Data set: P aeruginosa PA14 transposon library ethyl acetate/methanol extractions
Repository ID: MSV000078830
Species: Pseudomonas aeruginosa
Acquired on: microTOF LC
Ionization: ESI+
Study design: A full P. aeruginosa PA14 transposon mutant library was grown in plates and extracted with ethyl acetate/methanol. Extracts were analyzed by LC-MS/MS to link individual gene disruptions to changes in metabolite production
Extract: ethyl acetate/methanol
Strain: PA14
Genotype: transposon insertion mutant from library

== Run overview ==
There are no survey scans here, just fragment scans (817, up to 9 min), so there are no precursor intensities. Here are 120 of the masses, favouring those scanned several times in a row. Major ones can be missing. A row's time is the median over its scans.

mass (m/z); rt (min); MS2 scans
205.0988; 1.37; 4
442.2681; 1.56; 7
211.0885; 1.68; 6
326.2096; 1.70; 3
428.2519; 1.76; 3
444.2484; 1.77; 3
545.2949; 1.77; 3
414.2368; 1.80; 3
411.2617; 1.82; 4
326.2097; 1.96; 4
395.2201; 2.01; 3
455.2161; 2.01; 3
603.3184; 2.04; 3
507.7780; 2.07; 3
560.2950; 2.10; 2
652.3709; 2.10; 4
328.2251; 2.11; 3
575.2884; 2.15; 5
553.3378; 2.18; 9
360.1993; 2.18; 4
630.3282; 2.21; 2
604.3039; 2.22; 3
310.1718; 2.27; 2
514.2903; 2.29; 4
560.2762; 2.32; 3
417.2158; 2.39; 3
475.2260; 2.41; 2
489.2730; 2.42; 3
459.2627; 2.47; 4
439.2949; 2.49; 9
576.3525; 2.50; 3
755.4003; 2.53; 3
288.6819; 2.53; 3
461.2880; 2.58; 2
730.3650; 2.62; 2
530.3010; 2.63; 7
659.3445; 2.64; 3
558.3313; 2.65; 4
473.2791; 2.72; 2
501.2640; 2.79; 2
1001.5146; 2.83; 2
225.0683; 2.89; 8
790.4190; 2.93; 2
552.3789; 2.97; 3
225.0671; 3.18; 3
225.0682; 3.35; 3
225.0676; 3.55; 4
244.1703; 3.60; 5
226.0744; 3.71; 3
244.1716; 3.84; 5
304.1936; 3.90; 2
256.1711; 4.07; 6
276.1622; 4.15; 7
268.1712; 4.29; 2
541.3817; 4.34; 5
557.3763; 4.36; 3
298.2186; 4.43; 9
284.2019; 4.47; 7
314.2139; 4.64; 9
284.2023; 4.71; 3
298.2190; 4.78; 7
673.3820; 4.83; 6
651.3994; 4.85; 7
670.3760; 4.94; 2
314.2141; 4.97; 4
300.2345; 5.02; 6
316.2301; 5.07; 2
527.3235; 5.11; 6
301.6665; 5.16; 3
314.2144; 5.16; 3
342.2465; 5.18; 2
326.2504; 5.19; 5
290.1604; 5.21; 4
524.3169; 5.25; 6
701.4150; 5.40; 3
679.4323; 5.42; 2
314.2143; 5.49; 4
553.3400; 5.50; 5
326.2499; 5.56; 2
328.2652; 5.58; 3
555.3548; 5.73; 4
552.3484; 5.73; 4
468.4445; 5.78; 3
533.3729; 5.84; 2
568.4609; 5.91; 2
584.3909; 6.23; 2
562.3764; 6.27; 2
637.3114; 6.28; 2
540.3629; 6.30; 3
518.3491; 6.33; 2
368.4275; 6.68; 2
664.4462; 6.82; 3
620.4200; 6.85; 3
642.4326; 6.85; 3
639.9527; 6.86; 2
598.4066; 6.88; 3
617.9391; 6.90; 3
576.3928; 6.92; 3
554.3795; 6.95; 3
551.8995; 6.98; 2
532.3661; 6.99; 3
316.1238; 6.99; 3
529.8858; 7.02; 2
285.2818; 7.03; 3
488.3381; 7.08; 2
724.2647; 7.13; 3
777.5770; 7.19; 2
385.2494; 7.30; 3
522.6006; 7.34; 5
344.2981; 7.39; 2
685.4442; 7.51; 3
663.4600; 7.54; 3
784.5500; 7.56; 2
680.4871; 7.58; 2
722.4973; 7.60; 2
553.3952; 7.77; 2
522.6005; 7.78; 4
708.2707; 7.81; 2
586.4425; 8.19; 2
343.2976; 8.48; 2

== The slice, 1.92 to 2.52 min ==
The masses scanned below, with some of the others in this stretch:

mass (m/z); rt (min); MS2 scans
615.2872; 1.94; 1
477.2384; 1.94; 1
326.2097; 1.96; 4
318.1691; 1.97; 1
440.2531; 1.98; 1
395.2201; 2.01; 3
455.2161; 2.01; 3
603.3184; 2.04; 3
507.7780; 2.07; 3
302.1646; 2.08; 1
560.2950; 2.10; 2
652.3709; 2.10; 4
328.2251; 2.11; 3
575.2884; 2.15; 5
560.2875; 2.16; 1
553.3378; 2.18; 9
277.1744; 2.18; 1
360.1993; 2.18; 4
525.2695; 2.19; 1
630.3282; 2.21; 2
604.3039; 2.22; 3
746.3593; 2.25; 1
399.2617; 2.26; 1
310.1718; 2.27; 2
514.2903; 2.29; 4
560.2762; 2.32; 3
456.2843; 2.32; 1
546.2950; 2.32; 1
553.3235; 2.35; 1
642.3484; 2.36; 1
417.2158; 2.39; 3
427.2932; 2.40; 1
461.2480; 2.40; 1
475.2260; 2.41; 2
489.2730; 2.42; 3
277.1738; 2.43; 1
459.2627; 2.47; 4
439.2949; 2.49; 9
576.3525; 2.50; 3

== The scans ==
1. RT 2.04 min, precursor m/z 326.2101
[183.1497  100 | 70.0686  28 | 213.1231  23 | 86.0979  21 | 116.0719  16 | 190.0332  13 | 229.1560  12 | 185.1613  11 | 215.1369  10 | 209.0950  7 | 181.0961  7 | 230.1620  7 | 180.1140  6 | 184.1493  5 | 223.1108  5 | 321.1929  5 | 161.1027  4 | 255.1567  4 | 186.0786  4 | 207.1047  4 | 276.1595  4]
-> Ion formula probably C16H28N3O4+. Confidence 0.58.
Peak assignments: 86.0979 C5H12N+ | 116.0719 C5H10NO2+ | 180.1140 C9H14N3O+ | 181.0961 C9H13N2O2+ | 183.1497 C10H19N2O+ | 213.1231 C10H17N2O3+ | 215.1369 C10H19N2O3+ | 229.1560 C11H21N2O3+ | 255.1567 C14H23O4+
Possible structures for C16H27N3O4 [M+H]+ (probability): Ile-Pro-Pro, CCC(C)C(N)C(=O)N1CCCC1C(=O)N1CCCC1C(=O)O: 0.38 | Leu-Pro-Pro, CC(C)CC(N)C(=O)N1CCCC1C(=O)N1CCCC1C(=O)O: 0.07 | Pro-Ile-Pro, CCC(C)C(NC(=O)C1CCCN1)C(=O)N1CCCC1C(=O)O: 0.04 | other: 0.51

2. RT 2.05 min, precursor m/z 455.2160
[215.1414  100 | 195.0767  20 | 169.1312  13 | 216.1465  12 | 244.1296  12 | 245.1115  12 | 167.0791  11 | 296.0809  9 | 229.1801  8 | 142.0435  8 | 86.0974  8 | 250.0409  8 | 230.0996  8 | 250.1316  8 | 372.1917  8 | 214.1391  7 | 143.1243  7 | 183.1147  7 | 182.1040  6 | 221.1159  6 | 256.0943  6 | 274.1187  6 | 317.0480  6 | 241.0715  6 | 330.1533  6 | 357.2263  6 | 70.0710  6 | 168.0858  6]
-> C20H31N4O8+; most likely C20H30N4O8 as [M+H]+. No structure assigned. Confidence 0.92. Likely class: Polypeptides. A better scan would help confirm this.
Peak assignments: 86.0974 C5H12N+ | 168.0858 C5H14NO5+ | 182.1040 C6H16NO5+ | 195.0767 C9H11N2O3+ | 221.1159 C13H17O3+ | 229.1801 C13H25O3+ | 244.1296 C10H18N3O4+ | 256.0943 C10H14N3O5+ | 274.1187 C14H16N3O3+ | 330.1533 C15H24NO7+
Possible structures for C20H30N4O8 [M+H]+ (probability): CC(C)C(NC(=O)C1CCCN1C(=O)C(CCC(=O)O)NC(=O)C1CCC(=O)N1)C(=O)O (in silico): 0.20 | other: 0.80

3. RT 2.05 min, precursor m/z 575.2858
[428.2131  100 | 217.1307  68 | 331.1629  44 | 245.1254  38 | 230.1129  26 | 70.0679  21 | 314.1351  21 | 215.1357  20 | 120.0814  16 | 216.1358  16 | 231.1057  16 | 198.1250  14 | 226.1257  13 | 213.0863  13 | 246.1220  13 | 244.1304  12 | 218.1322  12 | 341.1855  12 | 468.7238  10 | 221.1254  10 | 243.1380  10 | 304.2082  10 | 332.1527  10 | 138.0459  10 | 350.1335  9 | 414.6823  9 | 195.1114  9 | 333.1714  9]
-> Likely NC(=O)CCC(NC(=O)C1CCCN1C(=O)C1CCCN1C(=O)C(N)Cc1ccccc1)C(=O)NC(CO)C(=O)O or a close isomer (C27H38N6O8, [M+H]+). A better scan would help confirm this. Confidence 0.71.
Peak assignments: 120.0814 C8H10N+ | 217.1307 C8H17N4O3+ | 221.1254 C7H17N4O4+ | 226.1257 C8H20NO6+ | 230.1129 C9H16N3O4+ | 245.1254 C9H17N4O4+

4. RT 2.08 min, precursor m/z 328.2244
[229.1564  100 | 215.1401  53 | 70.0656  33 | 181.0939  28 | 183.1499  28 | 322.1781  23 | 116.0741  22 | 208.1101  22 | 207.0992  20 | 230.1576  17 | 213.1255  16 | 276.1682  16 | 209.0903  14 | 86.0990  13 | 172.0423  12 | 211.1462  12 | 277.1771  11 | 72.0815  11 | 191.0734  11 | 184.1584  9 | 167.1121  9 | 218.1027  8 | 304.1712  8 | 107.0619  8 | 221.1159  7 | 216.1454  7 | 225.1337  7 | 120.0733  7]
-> C16H30N3O4+; most likely C16H29N3O4 as [M+H]+. No structure assigned. Confidence 0.94.
Peak assignments: 70.0656 C4H8N+ | 72.0815 C4H10N+ | 107.0619 C6H7N2+ | 183.1499 C10H19N2O+ | 211.1462 C11H19N2O2+ | 215.1401 C10H19N2O3+ | 221.1159 C13H17O3+ | 229.1564 C11H21N2O3+ | 276.1682 C15H22N3O2+
Possible structures for C16H29N3O4 [M+H]+ (probability): Diprotin B, CC(C)CC(NC(=O)C1CCCN1C(=O)C(N)C(C)C)C(=O)O: 0.14 | CCC(C)C(NC(=O)C1CCCN1C(=O)C(N)C(C)C)C(=O)O: 0.10 | other: 0.76

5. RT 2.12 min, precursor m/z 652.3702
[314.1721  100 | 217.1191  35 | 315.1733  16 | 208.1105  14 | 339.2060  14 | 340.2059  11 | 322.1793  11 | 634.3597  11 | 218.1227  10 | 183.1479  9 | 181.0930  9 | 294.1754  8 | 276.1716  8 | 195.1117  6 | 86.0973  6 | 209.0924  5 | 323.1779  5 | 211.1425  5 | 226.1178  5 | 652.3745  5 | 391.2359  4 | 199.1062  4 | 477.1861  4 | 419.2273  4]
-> C30H50N7O9+; most likely C30H49N7O9 as [M+H]+. No structure assigned. Confidence 0.88. Likely class: Polypeptides.
Peak assignments: 86.0973 C5H12N+ | 181.0930 C4H13N4O4+ | 195.1117 C10H15N2O2+ | 209.0924 C10H13N2O3+ | 226.1178 C10H16N3O3+ | 294.1754 C10H24N5O5+ | 477.1861 C23H29N2O9+ | 634.3597 C30H48N7O8+
Possible structures for C30H49N7O9 [M+H]+ (probability): CC(C)CC(NC(=O)C1CCCN1C(=O)C(N)CCC(N)=O)C(=O)N1CCCC1C(=O)N1CCCC1C(=O)NC(C(=O)O)C(C)O (in silico): 0.13 | other: 0.87

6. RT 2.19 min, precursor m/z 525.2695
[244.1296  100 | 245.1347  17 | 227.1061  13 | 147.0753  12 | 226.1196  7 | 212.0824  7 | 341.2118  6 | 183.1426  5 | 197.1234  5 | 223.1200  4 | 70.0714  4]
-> C23H37N6O8+; most likely C23H36N6O8 as [M+H]+. No structure assigned. A better scan would help confirm this. Confidence 0.80.
Peak assignments: 147.0753 C5H11N2O3+ | 197.1234 C5H17N4O4+ | 212.0824 C12H10N3O+ | 226.1196 C10H16N3O3+ | 244.1296 C10H18N3O4+

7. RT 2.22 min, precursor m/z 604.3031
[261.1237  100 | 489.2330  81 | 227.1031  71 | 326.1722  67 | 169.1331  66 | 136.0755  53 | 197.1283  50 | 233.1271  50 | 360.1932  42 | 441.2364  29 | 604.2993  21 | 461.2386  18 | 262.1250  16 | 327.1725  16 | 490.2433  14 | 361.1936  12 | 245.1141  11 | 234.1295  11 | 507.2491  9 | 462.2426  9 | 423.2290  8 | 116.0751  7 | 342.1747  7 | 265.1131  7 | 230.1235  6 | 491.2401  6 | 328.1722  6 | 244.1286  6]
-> Likely beta-casochemotide-1, CC(C)C(NC(=O)C1CCCN1C(=O)C(N)Cc1ccc(O)cc1)C(=O)NC(CCC(=O)O)C(=O)N1CCCC1C(=O)O or a close isomer (C29H41N5O9, [M+H]+). Confidence 0.73.
Peak assignments: 136.0755 C8H10NO+ | 169.1331 C9H17N2O+ | 197.1283 C10H17N2O2+ | 227.1031 C10H15N2O4+ | 230.1235 C8H16N5O3+ | 244.1286 C10H18N3O4+ | 245.1141 C10H17N2O5+ | 261.1237 C14H17N2O3+ | 265.1131 C8H17N4O6+ | 489.2330 C24H33N4O7+ | 507.2491 C24H35N4O8+ | 604.2993 C29H42N5O9+ (precursor)

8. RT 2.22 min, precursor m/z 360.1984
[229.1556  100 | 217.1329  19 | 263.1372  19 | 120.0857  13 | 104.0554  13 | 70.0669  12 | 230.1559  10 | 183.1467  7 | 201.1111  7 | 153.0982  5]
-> Ion formula probably C16H30N3O4S+. A better scan would help confirm this. Confidence 0.67.
Peak assignments: 70.0669 C4H8N+ | 120.0857 C5H14NS+ | 201.1111 C10H17O4+ | 217.1329 C13H17N2O+ | 229.1556 C11H21N2O3+ | 263.1372 C14H19N2O3+
Possible structures for C16H29N3O4S [M+H]+ (probability): Met-Pro-Ile, CCC(C)C(NC(=O)C1CCCN1C(=O)C(N)CCSC)C(=O)O: 0.19 | CSCCC(N)C(=O)N1CCC(C(=O)NC(C(=O)O)C(C)C)CC1: 0.10 | Met-Pro-Leu, CSCCC(N)C(=O)N1CCCC1C(=O)NC(CC(C)C)C(=O)O: 0.05 | other: 0.66

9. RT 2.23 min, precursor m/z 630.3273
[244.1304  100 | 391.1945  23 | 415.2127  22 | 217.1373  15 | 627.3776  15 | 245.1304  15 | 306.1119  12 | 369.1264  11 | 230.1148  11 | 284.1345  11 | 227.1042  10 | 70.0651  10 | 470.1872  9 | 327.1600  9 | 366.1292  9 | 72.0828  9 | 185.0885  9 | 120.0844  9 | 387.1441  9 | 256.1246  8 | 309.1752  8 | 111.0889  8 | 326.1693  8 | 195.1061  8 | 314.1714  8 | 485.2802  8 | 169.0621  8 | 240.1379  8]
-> C30H44N7O8+; most likely C30H43N7O8 as [M+H]+. No structure assigned. A better scan would help confirm this. Confidence 0.92.
Peak assignments: 70.0651 C4H8N+ | 169.0621 C7H9N2O3+ | 240.1379 C16H18NO+ | 256.1246 C6H18N5O6+ | 309.1752 C11H25N4O6+ | 470.1872 C24H28N3O7+
Possible structures for C30H43N7O8 [M+H]+ (probability): NCCCCC(NC(=O)C1CCC(=O)N1)C(=O)NC(Cc1ccccc1)C(=O)N1CCCC1C(=O)NC(CCC(N)=O)C(=O)O (in silico): 0.20 | other: 0.80

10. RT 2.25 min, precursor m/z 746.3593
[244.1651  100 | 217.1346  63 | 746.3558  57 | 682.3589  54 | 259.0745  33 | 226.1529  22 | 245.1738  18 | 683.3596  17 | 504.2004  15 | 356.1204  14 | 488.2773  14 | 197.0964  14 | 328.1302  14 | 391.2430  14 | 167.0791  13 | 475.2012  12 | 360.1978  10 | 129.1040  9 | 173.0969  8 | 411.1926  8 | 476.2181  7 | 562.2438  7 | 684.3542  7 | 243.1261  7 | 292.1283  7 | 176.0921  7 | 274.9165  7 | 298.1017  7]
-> C35H52N7O9S+; most likely C35H51N7O9S as [M+H]+. No structure assigned. Confidence 0.84.
Peak assignments: 129.1040 C6H13N2O+ | 173.0969 C12H13O+ | 244.1651 C11H22N3O3+ | 746.3558 C35H52N7O9S+ (precursor)
Possible structures for C35H51N7O9S [M+H]+ (probability): CS(=O)CCC(NC(=O)C1CCC(=O)N1)C(=O)N1CCCC1C(=O)NC(Cc1ccccc1)C(=O)N1CCCC1C(=O)NC(CCCCN)C(=O)O (in silico): 0.22 | other: 0.78

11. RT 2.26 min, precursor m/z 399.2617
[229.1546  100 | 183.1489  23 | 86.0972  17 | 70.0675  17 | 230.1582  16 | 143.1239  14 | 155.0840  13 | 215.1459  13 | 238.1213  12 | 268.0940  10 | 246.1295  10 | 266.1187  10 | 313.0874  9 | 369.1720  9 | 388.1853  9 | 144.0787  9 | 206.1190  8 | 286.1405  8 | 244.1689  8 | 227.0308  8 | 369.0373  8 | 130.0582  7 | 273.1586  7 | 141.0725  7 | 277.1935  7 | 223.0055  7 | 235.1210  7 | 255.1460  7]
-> Ion formula probably C19H35N4O5+. Confidence 0.60.
Peak assignments: 86.0972 C5H12N+ | 155.0840 C12H11+ | 183.1489 C10H19N2O+ | 206.1190 C12H16NO2+ | 229.1546 C11H21N2O3+ | 244.1689 C16H22NO+ | 255.1460 C11H19N4O3+ | 277.1935 C16H25N2O2+ | 286.1405 C12H20N3O5+
Possible structures for C19H34N4O5 [M+H]+ (probability): CCC(C)C(NC(=O)C1CCCN1C(=O)C(NC(=O)C(C)N)C(C)C)C(=O)O: 0.20 | other: 0.80

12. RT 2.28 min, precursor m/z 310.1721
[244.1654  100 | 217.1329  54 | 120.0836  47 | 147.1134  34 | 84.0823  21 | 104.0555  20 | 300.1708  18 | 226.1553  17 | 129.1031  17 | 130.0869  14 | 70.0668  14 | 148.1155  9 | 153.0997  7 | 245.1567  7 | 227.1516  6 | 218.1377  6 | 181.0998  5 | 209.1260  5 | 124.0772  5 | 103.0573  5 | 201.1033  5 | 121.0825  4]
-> Ion formula probably C19H21FN3+. A better scan would help confirm this. Much of the strong signal is not assigned to this ion.

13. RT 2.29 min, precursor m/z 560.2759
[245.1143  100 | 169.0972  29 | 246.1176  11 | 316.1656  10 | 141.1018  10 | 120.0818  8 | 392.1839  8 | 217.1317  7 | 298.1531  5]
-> Likely CC(N)C(=O)N1CCCC1C(=O)NC(Cc1ccccc1)C(=O)N1CCCC1C(=O)NC(CCC(=O)O)C(=O)O or a close isomer (C27H37N5O8, [M+H]+). Confidence 0.78.
Peak assignments: 120.0818 C8H10N+ | 141.1018 C7H13N2O+ | 169.0972 C8H13N2O2+ | 316.1656 C17H22N3O3+

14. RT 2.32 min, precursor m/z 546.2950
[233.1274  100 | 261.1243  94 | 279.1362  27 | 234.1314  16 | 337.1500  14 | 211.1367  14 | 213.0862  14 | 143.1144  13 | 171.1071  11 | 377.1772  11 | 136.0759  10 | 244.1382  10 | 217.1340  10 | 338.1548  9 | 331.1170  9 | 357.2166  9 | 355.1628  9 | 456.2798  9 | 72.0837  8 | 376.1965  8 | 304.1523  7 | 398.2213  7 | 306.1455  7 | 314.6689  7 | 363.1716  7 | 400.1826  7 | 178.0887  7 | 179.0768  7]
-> Tentatively CC(N)C(=O)NC(C(=O)N1CCCC1C(=O)NC(Cc1ccc(O)cc1)C(=O)N1CCCC1C(=O)O)C(C)C or a related isomer (C27H39N5O7, [M+H]+). Confidence 0.54. Likely class: Polypeptides. A better scan would help confirm this.
Peak assignments: 136.0759 C8H10NO+ | 179.0768 C4H11N4O4+ | 213.0862 C9H13N2O4+ | 217.1340 C13H17N2O+ | 233.1274 C13H17N2O2+ | 244.1382 C9H18N5O3+ | 331.1170 C18H19O6+ | 337.1500 C15H21N4O5+ | 338.1548 C24H20NO+ | 376.1965 C18H26N5O4+ | 377.1772 C24H25O4+

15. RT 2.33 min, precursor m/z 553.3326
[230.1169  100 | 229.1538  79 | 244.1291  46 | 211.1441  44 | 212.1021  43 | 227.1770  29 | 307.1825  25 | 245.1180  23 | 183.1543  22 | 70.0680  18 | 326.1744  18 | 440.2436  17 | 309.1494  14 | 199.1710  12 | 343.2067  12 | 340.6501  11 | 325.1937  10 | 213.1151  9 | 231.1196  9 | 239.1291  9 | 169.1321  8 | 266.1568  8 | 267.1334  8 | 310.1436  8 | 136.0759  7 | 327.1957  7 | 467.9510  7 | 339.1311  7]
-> C26H45N6O7+; most likely C26H44N6O7 as [M+H]+. No structure assigned. A better scan would help confirm this. Confidence 0.85.
Peak assignments: 136.0759 C8H10NO+ | 199.1710 C12H23O2+ | 211.1441 C11H19N2O2+ | 212.1021 C9H14N3O3+ | 229.1538 C11H21N2O3+ | 230.1169 C14H16NO2+ | 244.1291 C10H18N3O4+ | 309.1494 C9H21N6O6+ | 325.1937 C13H29N2O7+ | 326.1744 C15H24N3O5+ | 339.1311 C14H19N4O6+

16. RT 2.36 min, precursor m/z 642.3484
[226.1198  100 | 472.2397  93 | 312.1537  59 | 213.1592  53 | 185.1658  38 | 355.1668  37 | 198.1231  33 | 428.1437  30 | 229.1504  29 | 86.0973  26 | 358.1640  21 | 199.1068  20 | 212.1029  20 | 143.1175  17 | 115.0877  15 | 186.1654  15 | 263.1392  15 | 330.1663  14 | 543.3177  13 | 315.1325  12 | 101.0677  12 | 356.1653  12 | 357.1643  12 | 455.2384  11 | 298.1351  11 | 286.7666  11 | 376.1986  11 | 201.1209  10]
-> Ion formula probably C28H48N7O10+. A better scan would help confirm this. Confidence 0.72.
Peak assignments: 86.0973 C5H12N+ | 115.0877 C5H11N2O+ | 143.1175 C7H15N2O+ | 185.1658 C10H21N2O+ | 198.1231 C9H16N3O2+ | 199.1068 C9H15N2O3+ | 212.1029 C9H14N3O3+ | 213.1592 C11H21N2O2+ | 226.1198 C10H16N3O3+ | 263.1392 C14H19N2O3+ | 355.1668 C13H27N2O9+ | 428.1437 C16H22N5O9+ | 543.3177 C24H43N6O8+

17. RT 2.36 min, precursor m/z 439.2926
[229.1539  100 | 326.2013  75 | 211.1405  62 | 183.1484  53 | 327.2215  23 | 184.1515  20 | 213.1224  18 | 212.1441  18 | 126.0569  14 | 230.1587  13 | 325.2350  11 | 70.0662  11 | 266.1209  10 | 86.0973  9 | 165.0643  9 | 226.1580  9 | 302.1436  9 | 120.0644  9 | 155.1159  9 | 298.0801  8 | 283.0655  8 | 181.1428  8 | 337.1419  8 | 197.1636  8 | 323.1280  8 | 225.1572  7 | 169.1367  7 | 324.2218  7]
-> Ion formula probably C22H39N4O5+. Confidence 0.58.
Peak assignments: 70.0662 C4H8N+ | 86.0973 C5H12N+ | 120.0644 C4H10NO3+ | 165.0643 C8H9N2O2+ | 181.1428 C9H17N4+ | 183.1484 C10H19N2O+ | 197.1636 C11H21N2O+ | 211.1405 C6H19N4O4+ | 213.1224 C10H17N2O3+ | 226.1580 C16H20N+ | 229.1539 C11H21N2O3+ | 327.2215 C19H27N4O+

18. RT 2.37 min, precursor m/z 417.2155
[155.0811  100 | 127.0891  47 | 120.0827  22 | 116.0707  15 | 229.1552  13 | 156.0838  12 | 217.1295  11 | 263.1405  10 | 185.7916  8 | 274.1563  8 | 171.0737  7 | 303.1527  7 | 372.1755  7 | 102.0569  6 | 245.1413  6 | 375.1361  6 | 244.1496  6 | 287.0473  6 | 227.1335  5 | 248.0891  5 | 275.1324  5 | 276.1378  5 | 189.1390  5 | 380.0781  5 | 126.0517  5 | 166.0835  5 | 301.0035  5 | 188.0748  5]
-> C21H29N4O5+; most likely C21H28N4O5 as [M+H]+. No structure assigned. A better scan would help confirm this. Confidence 0.86.
Peak assignments: 116.0707 C5H10NO2+ | 155.0811 C7H11N2O2+ | 189.1390 C12H17N2+ | 217.1295 C8H17N4O3+ | 227.1335 C6H19N4O5+ | 229.1552 C11H21N2O3+ | 245.1413 C13H17N4O+ | 248.0891 C13H14NO4+ | 275.1324 C10H19N4O5+ | 276.1378 C19H18NO+ | 303.1527 C20H19N2O+
Possible structures for C21H28N4O5 [M+H]+ (probability): NCC(=O)N1CCCC1C(=O)NC(Cc1ccccc1)C(=O)N1CCCC1C(=O)O (in silico): 0.12 | other: 0.88

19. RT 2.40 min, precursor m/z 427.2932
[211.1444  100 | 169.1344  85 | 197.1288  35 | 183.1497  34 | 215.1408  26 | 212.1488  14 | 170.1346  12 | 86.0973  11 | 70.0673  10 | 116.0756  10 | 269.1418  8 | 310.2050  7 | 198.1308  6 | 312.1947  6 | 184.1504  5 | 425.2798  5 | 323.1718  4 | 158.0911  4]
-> C21H39N4O5+; most likely C21H38N4O5 as [M+H]+. No structure assigned. Confidence 0.87.
Peak assignments: 86.0973 C5H12N+ | 158.0911 C6H12N3O2+ | 169.1344 C9H17N2O+ | 183.1497 C10H19N2O+ | 197.1288 C10H17N2O2+ | 211.1444 C11H19N2O2+
Possible structures for C21H38N4O5 [M+H]+ (probability): CC(C)CC(NC(=O)C(N)C(C)C)C(=O)N1CCCC1C(=O)NC(C(=O)O)C(C)C: 0.23 | CCC(C)C(NC(=O)C(N)C(C)C)C(=O)N1CCCC1C(=O)NC(C(=O)O)C(C)C (in silico): 0.09 | other: 0.68

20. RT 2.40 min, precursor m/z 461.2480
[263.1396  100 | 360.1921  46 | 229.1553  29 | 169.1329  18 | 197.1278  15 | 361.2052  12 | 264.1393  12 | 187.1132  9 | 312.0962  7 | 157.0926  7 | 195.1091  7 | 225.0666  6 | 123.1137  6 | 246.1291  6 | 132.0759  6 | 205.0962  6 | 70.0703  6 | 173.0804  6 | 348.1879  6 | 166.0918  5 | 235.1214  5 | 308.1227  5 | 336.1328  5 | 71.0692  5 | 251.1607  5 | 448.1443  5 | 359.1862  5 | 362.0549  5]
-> Ion formula probably C20H37N4O6S+. A better scan would help confirm this. Confidence 0.60.
Peak assignments: 132.0759 C4H10N3O2+ | 169.1329 C9H17N2O+ | 195.1091 C5H15N4O4+ | 197.1278 C10H17N2O2+ | 205.0962 C11H13N2O2+ | 229.1553 C11H21N2O3+ | 251.1607 C10H23N2O5+

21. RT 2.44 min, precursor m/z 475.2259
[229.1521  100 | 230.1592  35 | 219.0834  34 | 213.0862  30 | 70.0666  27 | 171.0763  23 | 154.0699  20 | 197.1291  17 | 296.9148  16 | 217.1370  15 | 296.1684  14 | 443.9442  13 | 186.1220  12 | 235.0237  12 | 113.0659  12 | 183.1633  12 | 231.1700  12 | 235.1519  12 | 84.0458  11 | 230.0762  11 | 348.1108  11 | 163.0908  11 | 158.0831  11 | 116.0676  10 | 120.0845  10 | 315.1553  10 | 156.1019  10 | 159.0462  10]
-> C20H35N4O7S+; most likely C20H34N4O7S as [M+H]+. No structure assigned. A better scan would help confirm this. Confidence 0.93.
Peak assignments: 70.0666 C4H8N+ | 84.0458 C4H6NO+ | 120.0845 C5H14NS+ | 156.1019 C8H14NO2+ | 163.0908 C6H15N2OS+ | 171.0763 C7H11N2O3+ | 186.1220 C8H16N3O2+ | 197.1291 C10H17N2O2+ | 213.0862 C9H13N2O4+ | 217.1370 C10H21N2OS+ | 219.0834 C13H15OS+ | 229.1521 C11H21N2O3+ | 230.1592 C12H24NOS+ | 231.1700 C11H23N2O3+ | 348.1108 C14H22NO7S+
Possible structures for C20H34N4O7S [M+H]+ (probability): CCC(C)C(NC(=O)C1CCCN1C(=O)C(CCSC)NC(=O)C(N)CC(=O)O)C(=O)O (in silico): 0.08 | CSCCC(NC(=O)C(N)CC(=O)O)C(=O)N1CCCC1C(=O)NC(CC(C)C)C(=O)O (in silico): 0.03 | other: 0.89

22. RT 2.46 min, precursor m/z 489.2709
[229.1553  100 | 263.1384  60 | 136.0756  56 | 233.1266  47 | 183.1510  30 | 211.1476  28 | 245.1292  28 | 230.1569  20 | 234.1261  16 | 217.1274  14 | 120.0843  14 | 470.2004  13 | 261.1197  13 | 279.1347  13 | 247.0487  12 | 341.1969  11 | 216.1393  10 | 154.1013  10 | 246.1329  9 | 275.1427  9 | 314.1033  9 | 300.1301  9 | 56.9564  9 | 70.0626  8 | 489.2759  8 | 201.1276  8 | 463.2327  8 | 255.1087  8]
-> Ion formula probably C25H37N4O6+. Confidence 0.53.
Peak assignments: 136.0756 C8H10NO+ | 183.1510 C10H19N2O+ | 201.1276 C14H17O+ | 211.1476 C16H19+ | 216.1393 C14H18NO+ | 217.1274 C8H17N4O3+ | 229.1553 C11H21N2O3+ | 245.1292 C14H17N2O2+ | 255.1087 C10H15N4O4+ | 261.1197 C9H17N4O5+ | 263.1384 C14H19N2O3+ | 314.1033 C17H16NO5+ | 489.2759 C25H37N4O6+ (precursor)
Possible structures for C25H36N4O6 [M+H]+ (probability): CC(C)CC(N)C(=O)N1CCCC1C(=O)NC(Cc1ccc(O)cc1)C(=O)N1CCCC1C(=O)O: 0.05 | CCC(C)C(NC(=O)C1CCCN1C(=O)C(Cc1ccc(O)cc1)NC(=O)C1CCCN1)C(=O)O (in silico): 0.04 | CCC(C)C(NC(=O)C1CCCN1C(=O)C1CCCN1C(=O)C(N)Cc1ccc(O)cc1)C(=O)O (in silico): 0.03 | other: 0.88

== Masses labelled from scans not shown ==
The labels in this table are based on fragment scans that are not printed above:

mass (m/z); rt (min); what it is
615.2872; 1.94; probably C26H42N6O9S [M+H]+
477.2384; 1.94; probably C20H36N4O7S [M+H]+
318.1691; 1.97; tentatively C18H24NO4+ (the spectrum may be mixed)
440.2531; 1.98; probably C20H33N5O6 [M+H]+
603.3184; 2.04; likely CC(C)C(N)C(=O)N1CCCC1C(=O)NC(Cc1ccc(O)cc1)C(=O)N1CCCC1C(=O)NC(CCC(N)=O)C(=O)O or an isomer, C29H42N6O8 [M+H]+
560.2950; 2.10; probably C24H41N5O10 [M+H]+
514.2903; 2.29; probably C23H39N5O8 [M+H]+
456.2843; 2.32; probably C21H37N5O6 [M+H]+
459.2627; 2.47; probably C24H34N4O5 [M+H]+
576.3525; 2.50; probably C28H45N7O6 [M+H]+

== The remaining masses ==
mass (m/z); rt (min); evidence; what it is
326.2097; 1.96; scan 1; tentatively C16H28N3O4+
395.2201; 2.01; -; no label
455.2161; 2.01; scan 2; probably C20H30N4O8 [M+H]+
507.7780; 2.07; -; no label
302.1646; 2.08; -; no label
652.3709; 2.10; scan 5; probably C30H49N7O9 [M+H]+
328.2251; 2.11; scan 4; probably C16H29N3O4 [M+H]+
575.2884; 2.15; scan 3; likely NC(=O)CCC(NC(=O)C1CCCN1C(=O)C1CCCN1C(=O)C(N)Cc1ccccc1)C(=O)NC(CO)C(=O)O or an isomer, C27H38N6O8 [M+H]+
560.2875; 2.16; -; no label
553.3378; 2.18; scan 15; probably C26H44N6O7 [M+H]+
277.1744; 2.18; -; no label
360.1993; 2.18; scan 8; tentatively C16H30N3O4S+
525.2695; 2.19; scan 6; probably C23H36N6O8 [M+H]+
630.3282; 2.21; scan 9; probably C30H43N7O8 [M+H]+
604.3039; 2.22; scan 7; likely beta-casochemotide-1 or an isomer, C29H41N5O9 [M+H]+
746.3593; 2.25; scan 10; probably C35H51N7O9S [M+H]+
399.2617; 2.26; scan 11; tentatively C19H35N4O5+
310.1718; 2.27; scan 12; tentatively C19H21FN3+ (the spectrum may be mixed)
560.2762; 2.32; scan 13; likely CC(N)C(=O)N1CCCC1C(=O)NC(Cc1ccccc1)C(=O)N1CCCC1C(=O)NC(CCC(=O)O)C(=O)O or an isomer, C27H37N5O8 [M+H]+
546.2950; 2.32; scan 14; tentatively CC(N)C(=O)NC(C(=O)N1CCCC1C(=O)NC(Cc1ccc(O)cc1)C(=O)N1CCCC1C(=O)O)C(C)C or an isomer, C27H39N5O7 [M+H]+
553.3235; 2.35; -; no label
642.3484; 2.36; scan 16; tentatively C28H48N7O10+
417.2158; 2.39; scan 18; probably C21H28N4O5 [M+H]+
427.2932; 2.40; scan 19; probably C21H38N4O5 [M+H]+
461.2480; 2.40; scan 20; tentatively C20H37N4O6S+
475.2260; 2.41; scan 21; probably C20H34N4O7S [M+H]+
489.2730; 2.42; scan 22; tentatively C25H37N4O6+
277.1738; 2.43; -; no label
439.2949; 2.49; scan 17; tentatively C22H39N4O5+